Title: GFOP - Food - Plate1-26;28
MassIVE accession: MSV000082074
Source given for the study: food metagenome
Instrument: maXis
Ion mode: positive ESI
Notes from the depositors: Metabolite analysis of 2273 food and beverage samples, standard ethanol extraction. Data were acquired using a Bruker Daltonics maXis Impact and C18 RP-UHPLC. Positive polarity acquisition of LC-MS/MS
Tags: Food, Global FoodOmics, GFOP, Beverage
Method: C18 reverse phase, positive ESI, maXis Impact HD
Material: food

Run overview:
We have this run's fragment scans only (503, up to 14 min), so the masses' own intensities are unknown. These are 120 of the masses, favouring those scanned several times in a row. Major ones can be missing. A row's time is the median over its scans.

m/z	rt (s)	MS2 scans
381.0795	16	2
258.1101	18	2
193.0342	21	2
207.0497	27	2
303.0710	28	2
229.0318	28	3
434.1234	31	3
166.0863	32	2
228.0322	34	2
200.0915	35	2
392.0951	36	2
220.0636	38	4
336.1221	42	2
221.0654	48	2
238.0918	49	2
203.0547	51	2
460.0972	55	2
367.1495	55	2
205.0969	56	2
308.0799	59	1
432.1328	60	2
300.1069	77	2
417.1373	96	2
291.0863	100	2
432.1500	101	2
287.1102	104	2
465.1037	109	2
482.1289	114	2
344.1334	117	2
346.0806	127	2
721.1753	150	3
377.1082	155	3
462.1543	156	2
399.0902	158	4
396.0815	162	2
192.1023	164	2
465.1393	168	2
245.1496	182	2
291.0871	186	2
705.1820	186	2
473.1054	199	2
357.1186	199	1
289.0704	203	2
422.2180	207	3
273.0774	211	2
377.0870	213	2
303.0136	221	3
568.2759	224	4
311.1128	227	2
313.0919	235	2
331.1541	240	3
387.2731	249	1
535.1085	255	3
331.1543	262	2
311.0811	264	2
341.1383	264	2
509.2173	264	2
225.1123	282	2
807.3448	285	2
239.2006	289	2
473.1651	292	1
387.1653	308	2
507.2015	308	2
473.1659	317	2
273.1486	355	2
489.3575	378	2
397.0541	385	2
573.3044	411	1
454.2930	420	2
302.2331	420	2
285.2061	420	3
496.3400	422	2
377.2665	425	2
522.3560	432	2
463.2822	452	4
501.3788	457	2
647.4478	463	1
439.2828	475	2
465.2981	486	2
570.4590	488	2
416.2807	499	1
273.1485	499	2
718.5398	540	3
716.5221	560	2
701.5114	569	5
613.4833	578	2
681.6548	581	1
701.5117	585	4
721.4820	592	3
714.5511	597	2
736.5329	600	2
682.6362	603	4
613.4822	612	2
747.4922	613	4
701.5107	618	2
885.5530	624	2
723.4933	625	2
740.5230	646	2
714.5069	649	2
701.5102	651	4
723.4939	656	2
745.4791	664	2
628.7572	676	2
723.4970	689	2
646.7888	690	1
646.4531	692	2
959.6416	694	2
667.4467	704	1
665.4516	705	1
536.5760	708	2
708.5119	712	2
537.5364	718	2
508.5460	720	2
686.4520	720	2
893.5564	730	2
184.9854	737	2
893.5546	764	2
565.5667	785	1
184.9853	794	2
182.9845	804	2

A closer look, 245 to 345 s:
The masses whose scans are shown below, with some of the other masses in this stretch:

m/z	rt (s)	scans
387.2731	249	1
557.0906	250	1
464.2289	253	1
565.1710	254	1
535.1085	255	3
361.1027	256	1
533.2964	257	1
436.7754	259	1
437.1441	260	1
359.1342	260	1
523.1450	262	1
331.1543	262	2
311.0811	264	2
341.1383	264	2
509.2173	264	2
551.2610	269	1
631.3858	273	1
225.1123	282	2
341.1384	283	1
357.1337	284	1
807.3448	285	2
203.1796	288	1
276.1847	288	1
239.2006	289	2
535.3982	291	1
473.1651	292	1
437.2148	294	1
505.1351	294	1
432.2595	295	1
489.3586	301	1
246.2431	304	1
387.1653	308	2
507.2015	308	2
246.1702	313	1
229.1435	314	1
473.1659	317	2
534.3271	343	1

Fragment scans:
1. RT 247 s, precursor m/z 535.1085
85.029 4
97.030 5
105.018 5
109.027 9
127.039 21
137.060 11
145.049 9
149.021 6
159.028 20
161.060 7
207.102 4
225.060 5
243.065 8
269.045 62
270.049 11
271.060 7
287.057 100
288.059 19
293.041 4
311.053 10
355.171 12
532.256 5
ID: The ion is C24H23O14+. This scan alone may not settle the call.

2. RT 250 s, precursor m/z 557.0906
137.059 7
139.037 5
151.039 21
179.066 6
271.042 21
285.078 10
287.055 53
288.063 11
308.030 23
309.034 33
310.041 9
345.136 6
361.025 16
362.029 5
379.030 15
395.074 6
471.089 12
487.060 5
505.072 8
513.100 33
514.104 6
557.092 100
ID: Likely formula C24H22O14 ([M+Na]+, ion C24H22NaO14+). (p = 0.95). Likely class: Flavonoids.
Ranked candidates for C24H22O14 [M+Na]+: UNII-Y21Y84KXUM, O=C(O)CC(=O)OCC1OC(Oc2c(-c3ccc(O)cc3)oc3cc(O)cc(O)c3c2=O)C(O)C(O)C1O, p=0.14; Luteolin 7-O-(6''-malonylglucoside), O=C(O)CC(=O)OCC1OC(Oc2cc(O)c3c(=O)cc(-c4ccc(O)c(O)c4)oc3c2)C(O)C(O)C1O, p=0.05; O=C(O)CC(=O)OC1C(CO)OC(Oc2c(-c3ccc(O)cc3)oc3cc(O)cc(O)c3c2=O)C(O)C1O, p=0.04; O=C(O)CC(=O)OCC1OC(Oc2cc3c(O)cc(=O)cc-3oc2-c2ccc(O)c(O)c2)C(O)C(O)C1O, p=0.03; not listed, p=0.74
Assigned peaks: 557.092 = precursor; 513.100 = C23H22NaO12+ (loss of CO2); 471.089 = C21H20NaO11+ (loss of C3H2O3); 395.074 = C19H16NaO8+ (loss of C5H6O6); 379.030 = C16H11O11+ (loss of C8H11NaO3); 308.030 = C15H9NaO6+•; 288.063 = C15H12O6+•; 287.055 = C15H11O6+; 271.042 = C9H12NaO8+; 151.039 = C8H7O3+; 139.037 = C5H8NaO3+; 137.059 = C8H9O2+

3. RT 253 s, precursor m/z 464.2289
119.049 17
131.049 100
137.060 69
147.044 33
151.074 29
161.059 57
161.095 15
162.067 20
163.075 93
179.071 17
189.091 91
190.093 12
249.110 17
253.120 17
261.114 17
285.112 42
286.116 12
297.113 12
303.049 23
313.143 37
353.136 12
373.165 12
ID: Neutral losses: C3H9NO2 to 373.165.

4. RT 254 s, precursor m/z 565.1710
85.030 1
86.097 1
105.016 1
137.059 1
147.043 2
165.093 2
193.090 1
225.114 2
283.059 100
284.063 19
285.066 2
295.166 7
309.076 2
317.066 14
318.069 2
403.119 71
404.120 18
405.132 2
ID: Best ion formula, uncertain: C30H29O11+. (p = 0.65).
Assigned peaks: 403.119 = C24H19O6+ (loss of C6H10O5); 317.066 = C16H13O7+; 283.059 = C16H11O5+

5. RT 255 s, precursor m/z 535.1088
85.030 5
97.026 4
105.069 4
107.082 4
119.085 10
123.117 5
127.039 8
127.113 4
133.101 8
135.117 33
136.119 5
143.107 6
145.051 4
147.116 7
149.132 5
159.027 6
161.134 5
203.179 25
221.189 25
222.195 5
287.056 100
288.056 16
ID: Elutes with scan 2, and the two masses fit one molecule, C24H22O14, as [M+Na]+ there and [M+H]+ here. That would make the ion C24H23O14+.
Assigned peaks: 287.056 = C15H11O6+; 147.116 = C11H15+; 143.107 = C8H15O2+; 135.117 = C10H15+; 133.101 = C10H13+; 127.039 = C6H7O3+; 123.117 = C9H15+; 119.085 = C9H11+; 105.069 = C8H9+

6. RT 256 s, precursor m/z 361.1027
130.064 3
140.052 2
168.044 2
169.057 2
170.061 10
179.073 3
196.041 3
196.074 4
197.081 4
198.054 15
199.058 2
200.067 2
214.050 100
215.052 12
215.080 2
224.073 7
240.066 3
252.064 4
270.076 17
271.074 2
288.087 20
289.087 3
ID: Best ion formula, uncertain: C17H17N2O7+. (p = 0.81).
Assigned peaks: 288.087 = C15H14NO5+ (loss of C2H3NO2); 270.076 = C15H12NO4+ (loss of C2H5NO3); 214.050 = C12H8NO3+ (loss of C5H9NO4); 198.054 = C12H8NO2+ (loss of C5H9NO5)

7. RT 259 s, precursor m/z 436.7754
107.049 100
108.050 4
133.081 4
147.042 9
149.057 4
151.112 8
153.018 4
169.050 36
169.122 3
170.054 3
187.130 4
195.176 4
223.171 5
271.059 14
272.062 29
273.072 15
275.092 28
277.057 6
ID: Small ions: 151.112 C10H15O+, 107.049 C7H7O+.

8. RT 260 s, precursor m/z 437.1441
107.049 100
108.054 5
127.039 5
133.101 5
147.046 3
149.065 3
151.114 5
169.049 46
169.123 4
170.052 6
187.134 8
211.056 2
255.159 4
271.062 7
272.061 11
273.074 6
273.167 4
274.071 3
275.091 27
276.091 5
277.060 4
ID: Best ion formula, uncertain: C22H21N4O6+. This scan alone may not settle the call. (p = 0.70).
Ranked candidates for C22H20N4O6 [M+H]+: NC(=O)CCC(NC(=O)c1cc2c([nH]c3ccccc32)c(-c2ccc(CO)o2)n1)C(=O)O (in silico), p=0.14; not listed, p=0.86
Assigned peaks: 275.091 = C15H15O5+ (loss of C7H6N4O); 169.049 = C8H9O4+; 133.101 = C10H13+; 127.039 = C6H7O3+; 107.049 = C7H7O+

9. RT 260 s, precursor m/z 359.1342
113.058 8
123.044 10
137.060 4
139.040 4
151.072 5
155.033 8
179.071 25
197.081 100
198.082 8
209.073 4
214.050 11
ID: Likely formula C16H22O9 ([M+H]+, ion C16H23O9+). (p = 0.98). Likely class: Organooxygen compounds.
Assigned peaks: 197.081 = C10H13O4+ (loss of C6H10O5); 179.071 = C10H11O3+ (loss of C6H12O6); 155.033 = C7H7O4+; 123.044 = C7H7O2+

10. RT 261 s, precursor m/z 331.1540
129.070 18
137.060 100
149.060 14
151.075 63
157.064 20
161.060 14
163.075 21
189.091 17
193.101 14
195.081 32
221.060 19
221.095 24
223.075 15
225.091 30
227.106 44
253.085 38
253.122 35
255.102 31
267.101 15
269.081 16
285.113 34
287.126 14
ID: The ion is C19H23O5+. (p = 1.00).
Assigned peaks: 285.113 = C17H17O4+ (loss of C2H6O); 269.081 = C16H13O4+; 267.101 = C17H15O3+; 255.102 = C16H15O3+ (loss of C3H8O2); 253.122 = C17H17O2+ (loss of C2H6O3); 253.085 = C16H13O3+; 227.106 = C15H15O2+ (loss of C4H8O3); 225.091 = C15H13O2+ (loss of C4H10O3); 195.081 = C14H11O+ (loss of C5H12O4); 193.101 = C15H13+ (loss of C4H10O5); 189.091 = C12H13O2+ (loss of C7H10O3); 163.075 = C10H11O2+ (loss of C9H12O3); 161.060 = C10H9O2+ (loss of C9H14O3); 157.064 = C11H9O+ (loss of C8H14O4); 151.075 = C9H11O2+ (loss of C10H12O3); 149.060 = C9H9O2+ (loss of C10H14O3); 137.060 = C8H9O2+ (loss of C11H14O3); 129.070 = C10H9+

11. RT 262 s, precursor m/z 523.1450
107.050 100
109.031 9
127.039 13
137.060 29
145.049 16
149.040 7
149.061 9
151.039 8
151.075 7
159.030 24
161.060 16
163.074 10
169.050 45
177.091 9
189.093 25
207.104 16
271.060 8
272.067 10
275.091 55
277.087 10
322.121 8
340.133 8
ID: The ion is C24H27O13+. (p = 0.99).
Assigned peaks: 277.087 = C18H13O3+; 275.091 = C15H15O5+; 272.067 = C15H12O5+•; 271.060 = C15H11O5+; 177.091 = C11H13O2+; 169.050 = C8H9O4+; 161.060 = C10H9O2+; 151.075 = C9H11O2+; 151.039 = C8H7O3+; 145.049 = C6H9O4+; 137.060 = C8H9O2+; 127.039 = C6H7O3+; 107.050 = C7H7O+

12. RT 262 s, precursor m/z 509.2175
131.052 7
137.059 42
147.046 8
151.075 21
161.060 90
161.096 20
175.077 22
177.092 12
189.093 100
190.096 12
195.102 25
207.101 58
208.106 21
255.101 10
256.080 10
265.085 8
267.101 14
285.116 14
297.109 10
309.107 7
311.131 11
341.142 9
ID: Likely formula C29H32O8 ([M+H]+, ion C29H33O8+). (p = 0.80).
Assigned peaks: 267.101 = C17H15O3+; 265.085 = C17H13O3+; 255.101 = C16H15O3+; 207.101 = C12H15O3+; 195.102 = C11H15O3+; 161.096 = C11H13O+; 161.060 = C10H9O2+; 151.075 = C9H11O2+; 137.059 = C8H9O2+

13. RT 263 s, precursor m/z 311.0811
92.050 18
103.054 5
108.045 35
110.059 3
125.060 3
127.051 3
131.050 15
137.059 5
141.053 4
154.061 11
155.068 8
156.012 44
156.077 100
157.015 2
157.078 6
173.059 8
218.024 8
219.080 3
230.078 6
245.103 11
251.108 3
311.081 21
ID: [M+H]+ of C12H14N4O4S, probably Sulfadimethoxine, COc1cc(NS(=O)(=O)c2ccc(N)cc2)nc(OC)n1. (p = 0.78). Likely class: Benzene and substituted derivatives.
Ranked candidates for C12H14N4O4S [M+H]+: Sulfadimethoxine, COc1cc(NS(=O)(=O)c2ccc(N)cc2)nc(OC)n1, p=0.78; sulphamoprine, COc1cc(OC)nc(NS(=O)(=O)c2ccc(N)cc2)n1, p=0.09; Sulfadoxine, COc1ncnc(NS(=O)(=O)c2ccc(N)cc2)c1OC, p=0.05; not listed, p=0.08
Assigned peaks: 311.081 = precursor; 245.103 = C12H13N4O2+ (loss of H2O2S); 218.024 = C6H8N3O4S+ (loss of C6H7N); 156.077 = C6H10N3O2+ (loss of C6H5NO2S); 156.012 = C6H6NO2S+ (loss of C6H9N3O2); 154.061 = C6H8N3O2+ (loss of C6H7NO2S); 137.059 = C8H9O2+ (loss of C4H6N4O2S); 131.050 = C9H7O+ (loss of C3H8N4O3S); 108.045 = C6H6NO+; 103.054 = C8H7+; 92.050 = C6H6N+

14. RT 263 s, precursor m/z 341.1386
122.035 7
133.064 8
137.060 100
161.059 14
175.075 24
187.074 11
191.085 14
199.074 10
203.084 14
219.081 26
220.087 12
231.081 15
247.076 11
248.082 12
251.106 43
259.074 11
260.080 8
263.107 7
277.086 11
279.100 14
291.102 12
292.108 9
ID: The ion is C20H21O5+. (p = 1.00).
Assigned peaks: 291.102 = C19H15O3+; 279.100 = C18H15O3+ (loss of C2H6O2); 277.086 = C18H13O3+; 263.107 = C18H15O2+ (loss of C2H6O3); 259.074 = C18H11O2+; 251.106 = C17H15O2+ (loss of C3H6O3); 247.076 = C17H11O2+; 231.081 = C17H11O+; 220.087 = C16H12O+•; 219.081 = C16H11O+ (loss of C4H10O4); 199.074 = C13H11O2+ (loss of C7H10O3); 191.085 = C15H11+ (loss of C5H10O5); 187.074 = C12H11O2+ (loss of C8H10O3); 175.075 = C11H11O2+ (loss of C9H10O3); 161.059 = C10H9O2+ (loss of C10H12O3); 137.060 = C8H9O2+; 133.064 = C9H9O+

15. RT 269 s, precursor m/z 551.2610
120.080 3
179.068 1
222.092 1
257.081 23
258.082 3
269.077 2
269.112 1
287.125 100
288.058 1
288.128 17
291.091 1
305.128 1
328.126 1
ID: Best ion formula, uncertain: C30H40NaO8+. (p = 0.87).
Assigned peaks: 287.125 = C15H20NaO4+; 257.081 = C15H13O4+

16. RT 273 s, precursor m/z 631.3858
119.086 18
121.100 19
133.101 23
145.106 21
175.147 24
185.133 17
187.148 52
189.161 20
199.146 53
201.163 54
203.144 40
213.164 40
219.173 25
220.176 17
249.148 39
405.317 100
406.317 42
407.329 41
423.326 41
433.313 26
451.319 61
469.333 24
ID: The ion is C36H55O9+. (p = 0.97).
Assigned peaks: 469.333 = C30H45O4+ (loss of C6H10O5); 451.319 = C30H43O3+ (loss of C6H12O6); 423.326 = C29H43O2+; 407.329 = C29H43O+; 249.148 = C15H21O3+; 213.164 = C16H21+; 203.144 = C14H19O+; 201.163 = C15H21+; 187.148 = C14H19+; 185.133 = C14H17+; 175.147 = C13H19+; 133.101 = C10H13+; 119.086 = C9H11+

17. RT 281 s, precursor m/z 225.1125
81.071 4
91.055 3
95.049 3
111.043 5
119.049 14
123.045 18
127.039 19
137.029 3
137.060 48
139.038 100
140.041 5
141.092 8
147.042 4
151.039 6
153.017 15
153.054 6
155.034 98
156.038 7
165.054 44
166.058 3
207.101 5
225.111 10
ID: [M+H]+ of C12H16O4; best candidate, uncertain: 2,4,6-trihydroxyphenylhexan-1-one, CCCCCC(=O)c1c(O)cc(O)cc1O. (p = 0.62). Likely class: Organooxygen compounds.
Ranked candidates for C12H16O4 [M+H]+: 2,4,6-trihydroxyphenylhexan-1-one, CCCCCC(=O)c1c(O)cc(O)cc1O, p=0.62; not listed, p=0.38
Assigned peaks: 225.111 = precursor; 207.101 = C12H15O3+ (loss of H2O); 165.054 = C9H9O3+ (loss of C3H8O); 155.034 = C7H7O4+ (loss of C5H10); 153.054 = C8H9O3+ (loss of C4H8O); 153.017 = C7H5O4+ (loss of C5H12); 151.039 = C8H7O3+ (loss of C4H10O); 139.038 = C7H7O3+ (loss of C5H10O); 137.060 = C8H9O2+ (loss of C4H8O2); 127.039 = C6H7O3+ (loss of C6H10O); 123.045 = C7H7O2+ (loss of C5H10O2); 119.049 = C8H7O+ (loss of C4H10O3); 111.043 = C6H7O2+ (loss of C6H10O2)

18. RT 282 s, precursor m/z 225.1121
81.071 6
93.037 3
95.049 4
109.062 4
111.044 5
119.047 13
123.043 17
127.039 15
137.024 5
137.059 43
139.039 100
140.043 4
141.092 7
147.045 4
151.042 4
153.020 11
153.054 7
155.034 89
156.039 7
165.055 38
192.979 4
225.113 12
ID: [M+H]+ of C12H16O4; best candidate, uncertain: 2,4,6-trihydroxyphenylhexan-1-one, CCCCCC(=O)c1c(O)cc(O)cc1O. (p = 0.62). Likely class: Organooxygen compounds.
Ranked candidates for C12H16O4 [M+H]+: 2,4,6-trihydroxyphenylhexan-1-one, CCCCCC(=O)c1c(O)cc(O)cc1O, p=0.62; not listed, p=0.38
Assigned peaks: 225.113 = precursor; 165.055 = C9H9O3+ (loss of C3H8O); 155.034 = C7H7O4+ (loss of C5H10); 153.054 = C8H9O3+ (loss of C4H8O); 147.045 = C9H7O2+; 141.092 = C8H13O2+ (loss of C4H4O2); 139.039 = C7H7O3+ (loss of C5H10O); 137.059 = C8H9O2+ (loss of C4H8O2); 137.024 = C7H5O3+ (loss of C5H12O); 127.039 = C6H7O3+ (loss of C6H10O); 123.043 = C7H7O2+ (loss of C5H10O2); 111.044 = C6H7O2+ (loss of C6H10O2)

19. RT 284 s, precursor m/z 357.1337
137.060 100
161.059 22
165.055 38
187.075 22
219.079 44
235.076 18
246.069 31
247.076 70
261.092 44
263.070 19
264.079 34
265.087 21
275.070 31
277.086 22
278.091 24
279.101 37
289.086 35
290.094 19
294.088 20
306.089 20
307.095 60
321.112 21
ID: Likely formula C20H20O6 ([M+H]+, ion C20H21O6+). (p = 0.77).
Ranked candidates for C20H20O6 [M+H]+: Balanophonin, COc1cc(C2Oc3c(OC)cc(C=CC=O)cc3C2CO)ccc1O, p=0.35; Melianoninol, COc1ccc2c(c1)C(CO)C(c1cc(O)c(C=CC=O)cc1OC)O2, p=0.06; not listed, p=0.59
Assigned peaks: 321.112 = C20H17O4+ (loss of 2 H2O); 307.095 = C19H15O4+; 306.089 = C19H14O4+•; 294.088 = C18H14O4+•; 290.094 = C19H14O3+•; 289.086 = C19H13O3+; 279.101 = C18H15O3+ (loss of C2H6O3); 277.086 = C18H13O3+; 275.070 = C18H11O3+; 265.087 = C17H13O3+ (loss of C3H8O3); 264.079 = C17H12O3+•; 263.070 = C17H11O3+; 247.076 = C17H11O2+; 235.076 = C16H11O2+ (loss of C4H10O4); 187.075 = C12H11O2+ (loss of C8H10O4); 165.055 = C9H9O3+ (loss of C11H12O3); 161.059 = C10H9O2+ (loss of C10H12O4); 137.060 = C8H9O2+

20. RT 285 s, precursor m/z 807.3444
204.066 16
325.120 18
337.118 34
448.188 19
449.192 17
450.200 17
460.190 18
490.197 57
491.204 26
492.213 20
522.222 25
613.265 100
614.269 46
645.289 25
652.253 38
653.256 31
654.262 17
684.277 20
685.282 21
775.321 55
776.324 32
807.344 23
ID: Likely formula C41H50N4O13 ([M+H]+, ion C41H51N4O13+). (p = 0.93). Likely class: Tetrapyrroles and derivatives.
Ranked candidates for C41H50N4O13 [M+H]+: C=CC1=C(C)C(Cc2[nH]c(C3c4[nH]c(Cc5[nH]c(C=O)c(C)c5CCOC5OC(CO)C(O)C(O)C5O)c(C)c4C(=O)C3C(=O)OC)c(CCC(=O)O)c2C)NC1=O, p=0.50; not listed, p=0.50
Assigned peaks: 807.344 = precursor; 776.324 = C40H48N4O12+•; 775.321 = C40H47N4O12+ (loss of CH4O); 685.282 = C36H45O13+ (loss of C5H6N4); 654.262 = C33H40N3O11+ (loss of C8H11NO2); 653.256 = C35H41O12+ (loss of C6H10N4O); 652.253 = C38H38NO9+; 522.222 = C28H32N3O7+; 492.213 = C27H30N3O6+; 490.197 = C27H28N3O6+; 450.200 = C22H30N2O8+•; 449.192 = C22H29N2O8+; 337.118 = C19H17N2O4+; 325.120 = C21H15N3O+•; 204.066 = C11H10NO3+

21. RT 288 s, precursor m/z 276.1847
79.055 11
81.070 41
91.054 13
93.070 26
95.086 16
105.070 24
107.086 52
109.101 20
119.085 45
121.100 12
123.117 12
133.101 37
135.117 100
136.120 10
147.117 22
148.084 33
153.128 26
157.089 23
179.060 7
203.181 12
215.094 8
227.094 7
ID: Small ions: 153.128 C10H17O+, 123.117 C9H15+, 109.101 C8H13+, 95.086 C7H11+, 81.070 C6H9+.

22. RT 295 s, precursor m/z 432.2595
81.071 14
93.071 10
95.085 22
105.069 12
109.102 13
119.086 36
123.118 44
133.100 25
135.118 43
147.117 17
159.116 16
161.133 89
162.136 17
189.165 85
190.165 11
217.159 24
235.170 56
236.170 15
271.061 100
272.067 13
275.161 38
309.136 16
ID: The ion is C21H38NO8+.

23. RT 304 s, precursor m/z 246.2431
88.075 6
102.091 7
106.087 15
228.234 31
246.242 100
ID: The ion is C14H32NO2+. This scan alone may not settle the call.

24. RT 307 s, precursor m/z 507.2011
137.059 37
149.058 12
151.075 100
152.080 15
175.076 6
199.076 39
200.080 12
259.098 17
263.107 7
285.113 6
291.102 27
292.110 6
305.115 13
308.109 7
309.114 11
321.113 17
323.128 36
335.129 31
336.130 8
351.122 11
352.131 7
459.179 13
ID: Likely formula C29H30O8 ([M+H]+, ion C29H31O8+). (p = 0.76).
Assigned peaks: 459.179 = C28H27O6+ (loss of CH4O2); 351.122 = C21H19O5+ (loss of C8H12O3); 323.128 = C20H19O4+ (loss of C9H12O4); 321.113 = C20H17O4+ (loss of C9H14O4); 291.102 = C19H15O3+; 263.107 = C18H15O2+; 259.098 = C15H15O4+; 199.076 = C13H11O2+; 175.076 = C11H11O2+; 151.075 = C9H11O2+; 137.059 = C8H9O2+

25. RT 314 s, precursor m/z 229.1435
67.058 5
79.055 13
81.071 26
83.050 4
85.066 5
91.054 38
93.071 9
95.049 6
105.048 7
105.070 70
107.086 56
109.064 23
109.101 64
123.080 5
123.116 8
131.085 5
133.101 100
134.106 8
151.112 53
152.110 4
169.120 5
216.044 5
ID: Likely formula C12H20O4 ([M+H]+, ion C12H21O4+). (p = 0.82).
Assigned peaks: 151.112 = C10H15O+ (loss of C2H6O3); 133.101 = C10H13+; 131.085 = C10H11+; 123.116 = C9H15+ (loss of C3H6O4); 123.080 = C8H11O+ (loss of C4H10O3); 109.101 = C8H13+ (loss of C4H8O4); 109.064 = C7H9O+ (loss of C5H12O3); 107.086 = C8H11+ (loss of C4H10O4); 105.070 = C8H9+; 95.049 = C6H7O+ (loss of C6H14O3); 91.054 = C7H7+; 81.071 = C6H9+ (loss of C6H12O4); 79.055 = C6H7+ (loss of C6H14O4)

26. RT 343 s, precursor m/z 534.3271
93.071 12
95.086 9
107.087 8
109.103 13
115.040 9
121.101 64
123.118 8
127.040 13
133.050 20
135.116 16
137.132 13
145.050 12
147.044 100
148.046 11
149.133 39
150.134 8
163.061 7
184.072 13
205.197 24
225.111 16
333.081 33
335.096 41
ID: Likely formula C26H44O10 ([M+NH4]+, ion C26H48NO10+). (p = 0.85). Likely class: Prenol lipids.
Ranked candidates for C26H44O10 [M+NH4]+: CC1CCC(C(C)(C)OC2OC(COC3OCC(O)C(O)C3O)C(O)C(O)C2O)CC2=C1CCC2C, p=0.31; C=CC(C)(CCC=C(C)CCC=C(C)C)OC1OC(COC2OCC(O)C(O)C2O)C(O)C(O)C1O (in silico), p=0.04; not listed, p=0.65
Assigned peaks: 335.096 = C13H19O10+ (loss of C13H29N); 225.111 = C12H17O4+; 163.061 = C6H11O5+; 149.133 = C11H17+; 147.044 = C9H7O2+; 145.050 = C6H9O4+; 137.132 = C10H17+; 135.116 = C10H15+; 133.050 = C5H9O4+; 127.040 = C6H7O3+; 121.101 = C9H13+; 115.040 = C5H7O3+; 95.086 = C7H11+

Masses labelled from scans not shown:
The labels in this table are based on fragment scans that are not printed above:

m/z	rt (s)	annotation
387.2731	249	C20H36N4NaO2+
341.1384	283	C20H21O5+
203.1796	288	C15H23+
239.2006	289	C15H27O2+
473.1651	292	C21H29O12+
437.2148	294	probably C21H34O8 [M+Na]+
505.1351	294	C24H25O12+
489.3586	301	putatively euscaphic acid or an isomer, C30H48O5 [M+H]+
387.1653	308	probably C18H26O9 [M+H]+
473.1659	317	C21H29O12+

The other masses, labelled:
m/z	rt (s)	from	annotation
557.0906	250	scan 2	probably C24H22O14 [M+Na]+
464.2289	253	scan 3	unlabelled
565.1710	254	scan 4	tentatively C30H29O11+
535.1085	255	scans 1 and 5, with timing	probably [M+H]+ of the molecule that gives 557.0906 (C24H22O14)
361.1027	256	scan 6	tentatively C17H17N2O7+
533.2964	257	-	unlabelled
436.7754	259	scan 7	unlabelled
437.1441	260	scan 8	tentatively C22H21N4O6+
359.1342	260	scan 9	probably C16H22O9 [M+H]+
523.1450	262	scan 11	C24H27O13+
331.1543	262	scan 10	C19H23O5+
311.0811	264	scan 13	likely Sulfadimethoxine, C12H14N4O4S [M+H]+, often an added standard
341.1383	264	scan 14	C20H21O5+
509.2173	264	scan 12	probably C29H32O8 [M+H]+
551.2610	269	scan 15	tentatively C30H40NaO8+
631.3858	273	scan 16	C36H55O9+
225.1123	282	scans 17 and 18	tentatively 2,4,6-trihydroxyphenylhexan-1-one, C12H16O4 [M+H]+
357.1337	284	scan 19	probably C20H20O6 [M+H]+
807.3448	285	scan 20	probably C41H50N4O13 [M+H]+
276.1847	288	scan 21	unlabelled
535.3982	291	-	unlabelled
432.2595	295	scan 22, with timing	probably [M+NH4]+ of the molecule that gives 437.2148 (C21H34O8)
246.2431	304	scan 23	probably C14H32NO2+
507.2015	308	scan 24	probably C29H30O8 [M+H]+
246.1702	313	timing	probably [M+NH4]+ of the molecule that gives 229.1435 (C12H20O4)
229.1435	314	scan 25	probably C12H20O4 [M+H]+
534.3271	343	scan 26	probably C26H44O10 [M+NH4]+

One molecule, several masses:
- At 250 s, 2 masses probably come from one molecule, C24H22O14: 557.0906 [M+Na]+ and 535.1085 [M+H]+.
- At 294 s, 2 masses probably come from one molecule, C21H34O8: 437.2148 [M+Na]+ and 432.2595 [M+NH4]+.
- At 314 s, 2 masses probably come from one molecule, C12H20O4: 229.1435 [M+H]+ and 246.1702 [M+NH4]+.